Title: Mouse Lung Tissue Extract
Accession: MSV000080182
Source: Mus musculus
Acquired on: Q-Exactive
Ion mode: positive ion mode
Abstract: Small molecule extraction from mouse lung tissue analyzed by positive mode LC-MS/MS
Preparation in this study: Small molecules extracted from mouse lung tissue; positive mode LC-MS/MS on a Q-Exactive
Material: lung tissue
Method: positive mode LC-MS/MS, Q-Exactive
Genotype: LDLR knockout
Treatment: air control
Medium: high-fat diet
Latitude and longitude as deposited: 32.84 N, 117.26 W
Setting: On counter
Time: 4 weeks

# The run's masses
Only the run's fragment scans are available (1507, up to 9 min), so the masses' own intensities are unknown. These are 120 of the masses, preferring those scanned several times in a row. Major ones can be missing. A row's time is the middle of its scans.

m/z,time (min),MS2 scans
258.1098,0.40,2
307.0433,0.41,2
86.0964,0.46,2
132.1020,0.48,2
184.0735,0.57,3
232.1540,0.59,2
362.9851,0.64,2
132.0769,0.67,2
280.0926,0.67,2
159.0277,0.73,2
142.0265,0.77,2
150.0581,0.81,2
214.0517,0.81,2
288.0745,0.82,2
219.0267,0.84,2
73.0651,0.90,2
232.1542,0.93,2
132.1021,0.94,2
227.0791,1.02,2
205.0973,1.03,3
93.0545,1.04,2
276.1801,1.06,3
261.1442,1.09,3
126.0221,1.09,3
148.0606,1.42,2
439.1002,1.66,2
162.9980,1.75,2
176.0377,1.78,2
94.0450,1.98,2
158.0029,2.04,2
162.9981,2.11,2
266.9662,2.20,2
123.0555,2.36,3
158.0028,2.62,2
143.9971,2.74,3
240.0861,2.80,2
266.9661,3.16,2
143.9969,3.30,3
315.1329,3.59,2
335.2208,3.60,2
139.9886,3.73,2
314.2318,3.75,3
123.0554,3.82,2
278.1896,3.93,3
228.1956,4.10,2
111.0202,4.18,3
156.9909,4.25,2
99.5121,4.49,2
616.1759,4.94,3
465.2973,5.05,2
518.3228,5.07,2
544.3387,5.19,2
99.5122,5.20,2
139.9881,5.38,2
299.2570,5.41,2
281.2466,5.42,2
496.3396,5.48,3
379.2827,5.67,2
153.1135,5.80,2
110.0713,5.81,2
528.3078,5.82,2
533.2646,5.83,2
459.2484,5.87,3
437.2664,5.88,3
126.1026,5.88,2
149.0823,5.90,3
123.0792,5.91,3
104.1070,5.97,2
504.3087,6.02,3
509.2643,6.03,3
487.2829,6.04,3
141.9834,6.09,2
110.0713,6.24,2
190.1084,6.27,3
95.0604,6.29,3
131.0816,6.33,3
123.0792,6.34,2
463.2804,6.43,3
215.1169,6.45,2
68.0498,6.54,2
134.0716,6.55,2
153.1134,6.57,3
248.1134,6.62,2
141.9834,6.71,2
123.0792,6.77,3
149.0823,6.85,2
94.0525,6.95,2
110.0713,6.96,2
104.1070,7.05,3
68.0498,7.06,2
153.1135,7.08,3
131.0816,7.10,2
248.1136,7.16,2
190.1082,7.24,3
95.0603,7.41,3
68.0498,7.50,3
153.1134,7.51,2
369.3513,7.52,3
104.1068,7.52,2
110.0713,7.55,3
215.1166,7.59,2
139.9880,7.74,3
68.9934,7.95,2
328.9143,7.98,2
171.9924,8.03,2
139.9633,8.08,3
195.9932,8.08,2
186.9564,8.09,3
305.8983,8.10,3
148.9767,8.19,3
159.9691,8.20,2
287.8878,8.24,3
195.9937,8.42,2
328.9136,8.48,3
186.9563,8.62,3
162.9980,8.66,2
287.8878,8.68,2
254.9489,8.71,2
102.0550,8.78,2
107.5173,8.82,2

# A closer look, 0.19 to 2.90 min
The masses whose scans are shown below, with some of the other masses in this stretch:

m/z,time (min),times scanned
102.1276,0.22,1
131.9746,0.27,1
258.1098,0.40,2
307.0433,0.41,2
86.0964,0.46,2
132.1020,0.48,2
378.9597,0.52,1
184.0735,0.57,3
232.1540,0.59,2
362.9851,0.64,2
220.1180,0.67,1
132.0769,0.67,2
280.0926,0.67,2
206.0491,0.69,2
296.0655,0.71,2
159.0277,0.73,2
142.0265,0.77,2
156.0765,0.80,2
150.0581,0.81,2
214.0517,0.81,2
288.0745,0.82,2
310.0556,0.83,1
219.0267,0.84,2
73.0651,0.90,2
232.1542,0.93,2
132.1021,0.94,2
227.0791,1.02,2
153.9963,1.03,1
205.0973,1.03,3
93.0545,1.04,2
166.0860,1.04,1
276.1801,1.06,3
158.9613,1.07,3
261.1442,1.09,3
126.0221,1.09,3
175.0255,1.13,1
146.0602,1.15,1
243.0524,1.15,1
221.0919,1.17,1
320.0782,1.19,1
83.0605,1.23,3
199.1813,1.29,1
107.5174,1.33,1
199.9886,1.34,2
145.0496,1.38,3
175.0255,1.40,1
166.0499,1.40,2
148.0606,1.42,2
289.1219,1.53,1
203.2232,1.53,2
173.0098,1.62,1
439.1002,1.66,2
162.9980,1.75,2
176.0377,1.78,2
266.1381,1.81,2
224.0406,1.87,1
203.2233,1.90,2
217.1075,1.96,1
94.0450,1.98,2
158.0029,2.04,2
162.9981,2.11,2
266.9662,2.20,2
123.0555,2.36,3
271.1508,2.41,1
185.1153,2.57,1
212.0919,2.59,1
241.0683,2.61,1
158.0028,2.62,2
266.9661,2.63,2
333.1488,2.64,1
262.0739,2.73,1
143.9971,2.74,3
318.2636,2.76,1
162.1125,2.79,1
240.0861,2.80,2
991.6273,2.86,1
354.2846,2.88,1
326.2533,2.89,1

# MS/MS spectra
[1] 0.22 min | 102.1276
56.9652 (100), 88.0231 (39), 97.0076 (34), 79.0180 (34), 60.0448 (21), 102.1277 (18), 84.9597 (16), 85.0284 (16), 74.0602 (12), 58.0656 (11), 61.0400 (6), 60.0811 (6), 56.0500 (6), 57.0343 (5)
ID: Tentative composition C6H16N+. Some main peaks are unassigned, so the spectrum may be mixed.

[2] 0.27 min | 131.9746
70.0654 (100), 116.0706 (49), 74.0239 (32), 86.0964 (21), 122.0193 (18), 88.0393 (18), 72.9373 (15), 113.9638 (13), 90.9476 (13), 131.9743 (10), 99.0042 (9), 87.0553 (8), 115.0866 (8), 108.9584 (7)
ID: Reads as inorganic or metal-containing ion. A better scan would help confirm this. (p = 0.70)

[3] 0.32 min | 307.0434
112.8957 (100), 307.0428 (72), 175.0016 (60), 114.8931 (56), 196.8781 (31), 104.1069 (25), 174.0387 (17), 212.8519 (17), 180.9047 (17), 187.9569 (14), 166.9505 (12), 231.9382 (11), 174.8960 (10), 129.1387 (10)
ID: Reads as inorganic or metal-containing ion. (p = 0.80)

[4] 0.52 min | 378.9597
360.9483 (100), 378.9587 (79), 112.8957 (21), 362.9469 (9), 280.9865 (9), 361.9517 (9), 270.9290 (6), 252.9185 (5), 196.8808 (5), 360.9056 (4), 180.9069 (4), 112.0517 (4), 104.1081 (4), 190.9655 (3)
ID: Reads as inorganic or metal-containing ion. (p = 0.80)

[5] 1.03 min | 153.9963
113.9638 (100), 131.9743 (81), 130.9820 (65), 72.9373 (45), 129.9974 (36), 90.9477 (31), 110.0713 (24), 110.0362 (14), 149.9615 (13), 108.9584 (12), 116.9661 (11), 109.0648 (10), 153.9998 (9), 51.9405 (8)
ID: Reads as inorganic or metal-containing ion. (p = 0.80)

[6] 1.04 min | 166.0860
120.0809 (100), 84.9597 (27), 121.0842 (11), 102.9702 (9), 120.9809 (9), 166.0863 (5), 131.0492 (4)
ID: [M+H]+ of C9H11NO2, probably Phenylalanine, NC(Cc1ccccc1)C(=O)O. (p = 0.88). Class: Carboxylic acids and derivatives.
Annotated peaks:
  120.0809 = C8H10N+ phenylalanine immonium
  166.0863 = precursor
Chance of each structure for C9H11NO2 [M+H]+:
  Phenylalanine, NC(Cc1ccccc1)C(=O)O, p=0.88
  none of these, p=0.12

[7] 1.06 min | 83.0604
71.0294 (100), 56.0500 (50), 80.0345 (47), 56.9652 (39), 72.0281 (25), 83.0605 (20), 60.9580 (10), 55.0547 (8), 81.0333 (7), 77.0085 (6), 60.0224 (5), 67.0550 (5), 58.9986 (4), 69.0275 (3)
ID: Tentative composition C4H7N2+. This spectrum alone may not be enough to confirm it. Some main peaks are unassigned, so the spectrum may be mixed.

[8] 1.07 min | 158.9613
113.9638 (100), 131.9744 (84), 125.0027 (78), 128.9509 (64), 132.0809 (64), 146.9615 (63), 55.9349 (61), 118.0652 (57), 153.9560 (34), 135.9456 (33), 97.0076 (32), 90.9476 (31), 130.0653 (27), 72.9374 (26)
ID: Reads as salt cluster ion. (p = 0.80)

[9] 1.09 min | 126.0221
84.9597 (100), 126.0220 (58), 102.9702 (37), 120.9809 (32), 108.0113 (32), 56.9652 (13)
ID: Composition C2H8NO3S+; not identified further. Some main peaks are unassigned, so the spectrum may be mixed.

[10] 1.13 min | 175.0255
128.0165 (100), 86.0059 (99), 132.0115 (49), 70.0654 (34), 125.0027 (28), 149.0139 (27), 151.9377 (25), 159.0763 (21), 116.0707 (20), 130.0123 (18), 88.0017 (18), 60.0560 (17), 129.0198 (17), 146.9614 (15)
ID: Likely formula C6H7NO3S ([M+H]+, ion C6H8NO3S+). What was isolated is the M+1 isotope of that ion. (p = 0.72)

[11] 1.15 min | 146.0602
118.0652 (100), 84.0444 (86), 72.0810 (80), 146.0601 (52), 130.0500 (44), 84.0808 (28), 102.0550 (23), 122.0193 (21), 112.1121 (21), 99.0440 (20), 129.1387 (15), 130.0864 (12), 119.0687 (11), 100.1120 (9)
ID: Composition C9H8NO+; not identified further. May be an in-source fragment. Some main peaks are unassigned, so the spectrum may be mixed.

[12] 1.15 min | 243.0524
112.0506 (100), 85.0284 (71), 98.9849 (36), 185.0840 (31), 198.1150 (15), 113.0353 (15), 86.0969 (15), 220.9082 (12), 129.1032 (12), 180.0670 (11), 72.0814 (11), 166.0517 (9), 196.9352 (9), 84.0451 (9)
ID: Composition C11H12KN2O2+; not identified further. Another ion of the same compound would help confirm this.

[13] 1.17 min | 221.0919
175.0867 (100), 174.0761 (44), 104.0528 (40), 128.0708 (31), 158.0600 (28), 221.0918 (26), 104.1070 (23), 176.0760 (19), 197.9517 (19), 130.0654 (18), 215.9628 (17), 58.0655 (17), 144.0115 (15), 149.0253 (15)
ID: Likely formula C11H12N2O3 ([M+H]+, ion C11H13N2O3+).

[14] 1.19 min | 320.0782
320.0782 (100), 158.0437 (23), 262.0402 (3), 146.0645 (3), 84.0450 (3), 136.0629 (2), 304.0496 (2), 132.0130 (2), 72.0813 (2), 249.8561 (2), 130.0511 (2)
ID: Tentatively 5'-methylthioadenosine, CSCC1OC(n2cnc3c(N)ncnc32)C(O)C1O (C11H15N5O3S, [M+Na]+). (p = 0.62).
Annotated peaks:
  72.0813 = C4H10N+
  84.0450 = C4H6NO+
  136.0629 = C7H8N2O+•
  158.0437 = C5H5N5Na+
  304.0496 = C10H11N5NaO3S+
  320.0782 = precursor
Chance of each structure for C11H15N5O3S [M+Na]+:
  5'-methylthioadenosine, CSCC1OC(n2cnc3c(N)ncnc32)C(O)C1O, p=0.62
  none of these, p=0.38

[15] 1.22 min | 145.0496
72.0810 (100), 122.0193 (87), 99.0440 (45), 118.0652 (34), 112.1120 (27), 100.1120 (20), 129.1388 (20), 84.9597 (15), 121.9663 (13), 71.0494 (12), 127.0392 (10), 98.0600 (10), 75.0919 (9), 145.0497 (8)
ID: Composition C6H9O4+; not identified further. Some main peaks are unassigned, so the spectrum may be mixed.

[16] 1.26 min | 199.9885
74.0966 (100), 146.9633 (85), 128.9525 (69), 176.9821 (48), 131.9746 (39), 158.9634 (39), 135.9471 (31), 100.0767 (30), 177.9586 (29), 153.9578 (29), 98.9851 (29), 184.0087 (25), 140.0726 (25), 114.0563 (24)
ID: Reads as inorganic or metal-containing ion. (p = 0.80)

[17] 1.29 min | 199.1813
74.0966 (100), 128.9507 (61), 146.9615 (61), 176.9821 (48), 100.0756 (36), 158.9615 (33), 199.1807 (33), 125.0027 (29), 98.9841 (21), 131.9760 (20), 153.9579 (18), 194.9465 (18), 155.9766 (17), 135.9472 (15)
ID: Likely formula C11H22N2O ([M+H]+, ion C11H23N2O+). Some main peaks are unassigned, so the spectrum may be mixed.

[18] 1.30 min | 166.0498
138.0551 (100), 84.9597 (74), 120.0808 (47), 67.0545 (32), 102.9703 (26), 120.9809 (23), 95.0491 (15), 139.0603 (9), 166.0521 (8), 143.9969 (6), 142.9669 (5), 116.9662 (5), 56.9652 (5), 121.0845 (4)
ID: Tentative composition C8H8NO3+. This spectrum alone may not be enough to confirm it. Some main peaks are unassigned, so the spectrum may be mixed.

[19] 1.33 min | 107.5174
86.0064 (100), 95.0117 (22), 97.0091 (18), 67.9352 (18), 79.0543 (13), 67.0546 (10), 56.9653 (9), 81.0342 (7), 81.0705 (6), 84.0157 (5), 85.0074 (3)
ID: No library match. Formula: undetermined.

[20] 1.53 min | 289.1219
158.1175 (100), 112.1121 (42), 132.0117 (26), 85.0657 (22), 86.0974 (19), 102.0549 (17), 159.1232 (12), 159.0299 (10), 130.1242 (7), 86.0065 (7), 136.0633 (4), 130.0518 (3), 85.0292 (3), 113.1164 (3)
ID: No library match. Candidate ion formulas, none certain: C12H21N2O4S+, score 0.32. Small ions: 112.1121 C7H14N+, 102.0549 C4H8NO2+, 86.0974 C5H12N+, 85.0657 C5H9O+. Often a marker: 86.0974 (leucine or isoleucine immonium); isomers are possible.

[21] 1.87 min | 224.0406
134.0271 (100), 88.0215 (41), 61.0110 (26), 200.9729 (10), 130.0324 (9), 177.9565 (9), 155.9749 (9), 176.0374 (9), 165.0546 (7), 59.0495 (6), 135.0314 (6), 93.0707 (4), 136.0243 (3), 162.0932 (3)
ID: Likely formula C7H13NO3S2 ([M+H]+, ion C7H14NO3S2+). (p = 0.85). Class: Carboxylic acids and derivatives.
Annotated peaks:
  59.0495 = C3H7O+
  61.0110 = C2H5S+
  88.0215 = C3H6NS+
  130.0324 = C5H8NOS+
  134.0271 = C4H8NO2S+
  176.0374 = C6H10NO3S+
Chance of each structure for C7H13NO3S2 [M+H]+:
  2-acetamido-3-(methylsulfanylmethylsulfanyl)propanoic acid, CSCSCC(NC(C)=O)C(=O)O, p=0.45
  none of these, p=0.55

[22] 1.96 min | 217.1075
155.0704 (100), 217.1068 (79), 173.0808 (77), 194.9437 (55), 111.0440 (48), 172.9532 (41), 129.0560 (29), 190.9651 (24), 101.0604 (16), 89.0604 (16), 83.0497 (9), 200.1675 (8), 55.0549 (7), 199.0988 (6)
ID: Tentatively Lactone G (AA-DEG), O=C1CCCCC(=O)OCCOCCO1 (C10H16O5, [M+H]+). (p = 0.60).
Annotated peaks:
  55.0549 = C4H7+
  83.0497 = C5H7O+
  89.0604 = C4H9O2+
  101.0604 = C5H9O2+
  111.0440 = C6H7O2+
  155.0704 = C8H11O3+
  173.0808 = C8H13O4+
  217.1068 = precursor
Chance of each structure for C10H16O5 [M+H]+:
  Lactone G (AA-DEG), O=C1CCCCC(=O)OCCOCCO1, p=0.60
  none of these, p=0.40

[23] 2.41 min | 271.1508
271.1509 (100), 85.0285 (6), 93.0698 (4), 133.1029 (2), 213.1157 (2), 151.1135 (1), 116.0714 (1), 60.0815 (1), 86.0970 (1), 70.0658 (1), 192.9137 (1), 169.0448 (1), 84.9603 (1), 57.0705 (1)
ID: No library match. Formula: undetermined. Small ions: 93.0698 C7H9+, 70.0658 C4H8N+, 60.0815 C3H10N+, 57.0705 C4H9+.

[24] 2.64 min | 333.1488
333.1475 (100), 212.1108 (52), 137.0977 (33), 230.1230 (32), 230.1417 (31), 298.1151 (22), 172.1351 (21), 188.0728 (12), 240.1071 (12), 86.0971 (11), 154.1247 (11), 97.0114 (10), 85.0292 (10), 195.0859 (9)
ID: Likely formula C14H24N2O5S ([M+H]+, ion C14H25N2O5S+). (p = 0.87). Class: Carboxylic acids and derivatives.
Annotated peaks:
  85.0292 = C4H5O2+
  86.0971 = C5H12N+
  97.0114 = C5H5S+
  188.0728 = C8H14NO2S+
  212.1108 = C11H18NOS+
  230.1417 = C14H18N2O+•
  333.1475 = precursor
Chance of each structure for C14H24N2O5S [M+H]+:
  O=C(O)CCCCCCCC1NC(C(=O)NCC(=O)O)CS1 (in silico), p=0.17
  none of these, p=0.83

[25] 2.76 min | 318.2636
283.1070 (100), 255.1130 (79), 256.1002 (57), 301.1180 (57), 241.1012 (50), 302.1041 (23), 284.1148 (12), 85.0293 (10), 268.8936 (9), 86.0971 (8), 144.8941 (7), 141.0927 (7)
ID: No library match. Formula: undetermined. Small ions: 86.0971 C5H12N+, 85.0293 C4H5O2+.

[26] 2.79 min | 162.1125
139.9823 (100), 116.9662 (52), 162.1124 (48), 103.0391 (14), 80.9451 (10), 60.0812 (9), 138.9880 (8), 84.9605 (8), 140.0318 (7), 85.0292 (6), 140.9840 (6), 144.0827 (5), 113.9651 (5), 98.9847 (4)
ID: Composition C7H16NO3+; not identified further. Some main peaks are unassigned, so the spectrum may be mixed.

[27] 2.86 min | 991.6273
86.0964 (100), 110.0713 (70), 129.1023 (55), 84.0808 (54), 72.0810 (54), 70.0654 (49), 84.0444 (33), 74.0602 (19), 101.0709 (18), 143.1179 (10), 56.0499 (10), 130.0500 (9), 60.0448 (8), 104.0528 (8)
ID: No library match. Formula: undetermined. Small ions: 130.0500 C5H8NO3+, 101.0709 C4H9N2O+, 86.0964 C5H12N+, 84.0808 C5H10N+, 84.0444 C4H6NO+, 74.0602 C3H8NO+, 72.0810 C4H10N+, 70.0654 C4H8N+, 60.0448 C2H6NO+, 56.0499 C3H6N+. Often a marker: 86.0964 (leucine or isoleucine immonium), 84.0808 (lysine or pipecolate immonium), 84.0444 (glutamate or glutamine fragment); isomers are possible.

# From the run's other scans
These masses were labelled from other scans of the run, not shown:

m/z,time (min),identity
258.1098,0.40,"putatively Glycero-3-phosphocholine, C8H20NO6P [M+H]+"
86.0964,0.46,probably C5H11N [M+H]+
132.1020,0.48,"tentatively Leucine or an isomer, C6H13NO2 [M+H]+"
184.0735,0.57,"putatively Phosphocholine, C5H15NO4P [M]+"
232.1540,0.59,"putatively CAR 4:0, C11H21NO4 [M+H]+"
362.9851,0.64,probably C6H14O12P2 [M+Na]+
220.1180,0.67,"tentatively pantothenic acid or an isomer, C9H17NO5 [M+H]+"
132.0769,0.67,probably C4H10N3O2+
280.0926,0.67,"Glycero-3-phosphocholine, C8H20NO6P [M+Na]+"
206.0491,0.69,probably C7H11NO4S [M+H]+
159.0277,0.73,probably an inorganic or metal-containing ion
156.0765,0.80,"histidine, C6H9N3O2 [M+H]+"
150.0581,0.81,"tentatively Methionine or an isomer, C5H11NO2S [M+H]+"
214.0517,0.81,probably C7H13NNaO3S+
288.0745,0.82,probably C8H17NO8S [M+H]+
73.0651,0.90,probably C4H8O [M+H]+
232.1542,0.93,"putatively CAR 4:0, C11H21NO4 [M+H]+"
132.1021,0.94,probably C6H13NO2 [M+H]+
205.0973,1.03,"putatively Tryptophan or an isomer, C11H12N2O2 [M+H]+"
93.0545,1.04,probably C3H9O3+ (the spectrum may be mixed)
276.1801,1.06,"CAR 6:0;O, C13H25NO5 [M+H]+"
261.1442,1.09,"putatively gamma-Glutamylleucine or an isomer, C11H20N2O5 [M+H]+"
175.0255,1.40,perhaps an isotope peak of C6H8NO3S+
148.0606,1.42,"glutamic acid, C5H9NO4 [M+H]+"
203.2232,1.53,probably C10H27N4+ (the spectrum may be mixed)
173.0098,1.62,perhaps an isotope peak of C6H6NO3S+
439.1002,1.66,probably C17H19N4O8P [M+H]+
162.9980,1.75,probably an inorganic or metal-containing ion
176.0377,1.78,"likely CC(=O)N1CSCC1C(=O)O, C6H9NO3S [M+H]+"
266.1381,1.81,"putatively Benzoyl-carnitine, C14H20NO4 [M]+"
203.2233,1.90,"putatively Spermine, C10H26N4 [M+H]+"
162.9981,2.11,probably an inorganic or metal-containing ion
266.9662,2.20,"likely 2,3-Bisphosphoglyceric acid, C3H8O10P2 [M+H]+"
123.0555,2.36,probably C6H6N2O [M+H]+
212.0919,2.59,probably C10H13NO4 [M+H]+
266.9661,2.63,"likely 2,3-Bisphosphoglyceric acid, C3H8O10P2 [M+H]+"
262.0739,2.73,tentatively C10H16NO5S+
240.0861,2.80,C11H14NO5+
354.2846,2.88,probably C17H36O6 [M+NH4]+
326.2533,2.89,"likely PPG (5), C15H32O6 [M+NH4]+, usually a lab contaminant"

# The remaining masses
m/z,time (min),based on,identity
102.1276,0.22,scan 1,tentatively C6H16N+ (the spectrum may be mixed)
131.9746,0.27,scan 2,probably an inorganic or metal-containing ion
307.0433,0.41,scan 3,probably an inorganic or metal-containing ion
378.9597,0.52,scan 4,probably an inorganic or metal-containing ion
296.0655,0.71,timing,probably [M+K]+ of the molecule that gives 280.0926 (Glycero-3-phosphocholine)
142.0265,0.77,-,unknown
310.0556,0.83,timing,probably [M+Na]+ of the molecule that gives 288.0745 (C8H17NO8S)
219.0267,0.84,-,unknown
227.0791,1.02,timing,probably [M+Na]+ of the molecule that gives 205.0973 (putatively Tryptophan or an isomer)
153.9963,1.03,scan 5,probably an inorganic or metal-containing ion
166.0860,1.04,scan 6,"likely Phenylalanine, C9H11NO2 [M+H]+"
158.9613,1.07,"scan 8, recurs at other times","probably a salt cluster ion (perhaps background, or a peak's tail)"
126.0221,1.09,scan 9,probably C2H8NO3S+ (the spectrum may be mixed)
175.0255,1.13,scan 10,perhaps an isotope peak of C6H8NO3S+
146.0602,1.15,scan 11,probably C9H8NO+ (the spectrum may be mixed)
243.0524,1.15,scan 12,probably C11H12KN2O2+
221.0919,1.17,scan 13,probably C11H12N2O3 [M+H]+
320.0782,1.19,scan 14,"tentatively 5'-methylthioadenosine, C11H15N5O3S [M+Na]+"
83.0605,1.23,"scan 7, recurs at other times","tentatively C4H7N2+ (the spectrum may be mixed) (perhaps background, or a peak's tail)"
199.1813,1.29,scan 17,probably C11H22N2O [M+H]+ (the spectrum may be mixed)
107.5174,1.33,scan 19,unknown
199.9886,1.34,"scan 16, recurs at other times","probably an inorganic or metal-containing ion (perhaps background, or a peak's tail)"
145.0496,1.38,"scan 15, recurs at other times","probably C6H9O4+ (the spectrum may be mixed) (perhaps background, or a peak's tail)"
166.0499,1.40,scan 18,tentatively C8H8NO3+ (the spectrum may be mixed)
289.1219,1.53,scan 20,unknown
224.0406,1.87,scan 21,probably C7H13NO3S2 [M+H]+
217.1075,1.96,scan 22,"tentatively Lactone G (AA-DEG), C10H16O5 [M+H]+, usually a lab contaminant"
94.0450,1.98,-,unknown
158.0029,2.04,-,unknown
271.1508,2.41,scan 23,unknown
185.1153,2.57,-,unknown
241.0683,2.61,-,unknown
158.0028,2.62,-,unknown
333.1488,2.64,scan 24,probably C14H24N2O5S [M+H]+
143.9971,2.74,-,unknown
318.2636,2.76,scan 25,unknown
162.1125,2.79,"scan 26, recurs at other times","probably C7H16NO3+ (the spectrum may be mixed) (perhaps background, or a peak's tail)"
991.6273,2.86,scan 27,unknown

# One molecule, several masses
- At 0.67 min, 2 masses probably come from one molecule, Glycero-3-phosphocholine (C8H20NO6P): 280.0926 [M+Na]+ and 296.0655 [M+K]+.
- At 0.82 min, 2 masses probably come from one molecule, C8H17NO8S: 288.0745 [M+H]+ and 310.0556 [M+Na]+.
- At 1.03 min, 2 masses probably come from one molecule, putatively Tryptophan or an isomer (C11H12N2O2): 205.0973 [M+H]+ and 227.0791 [M+Na]+.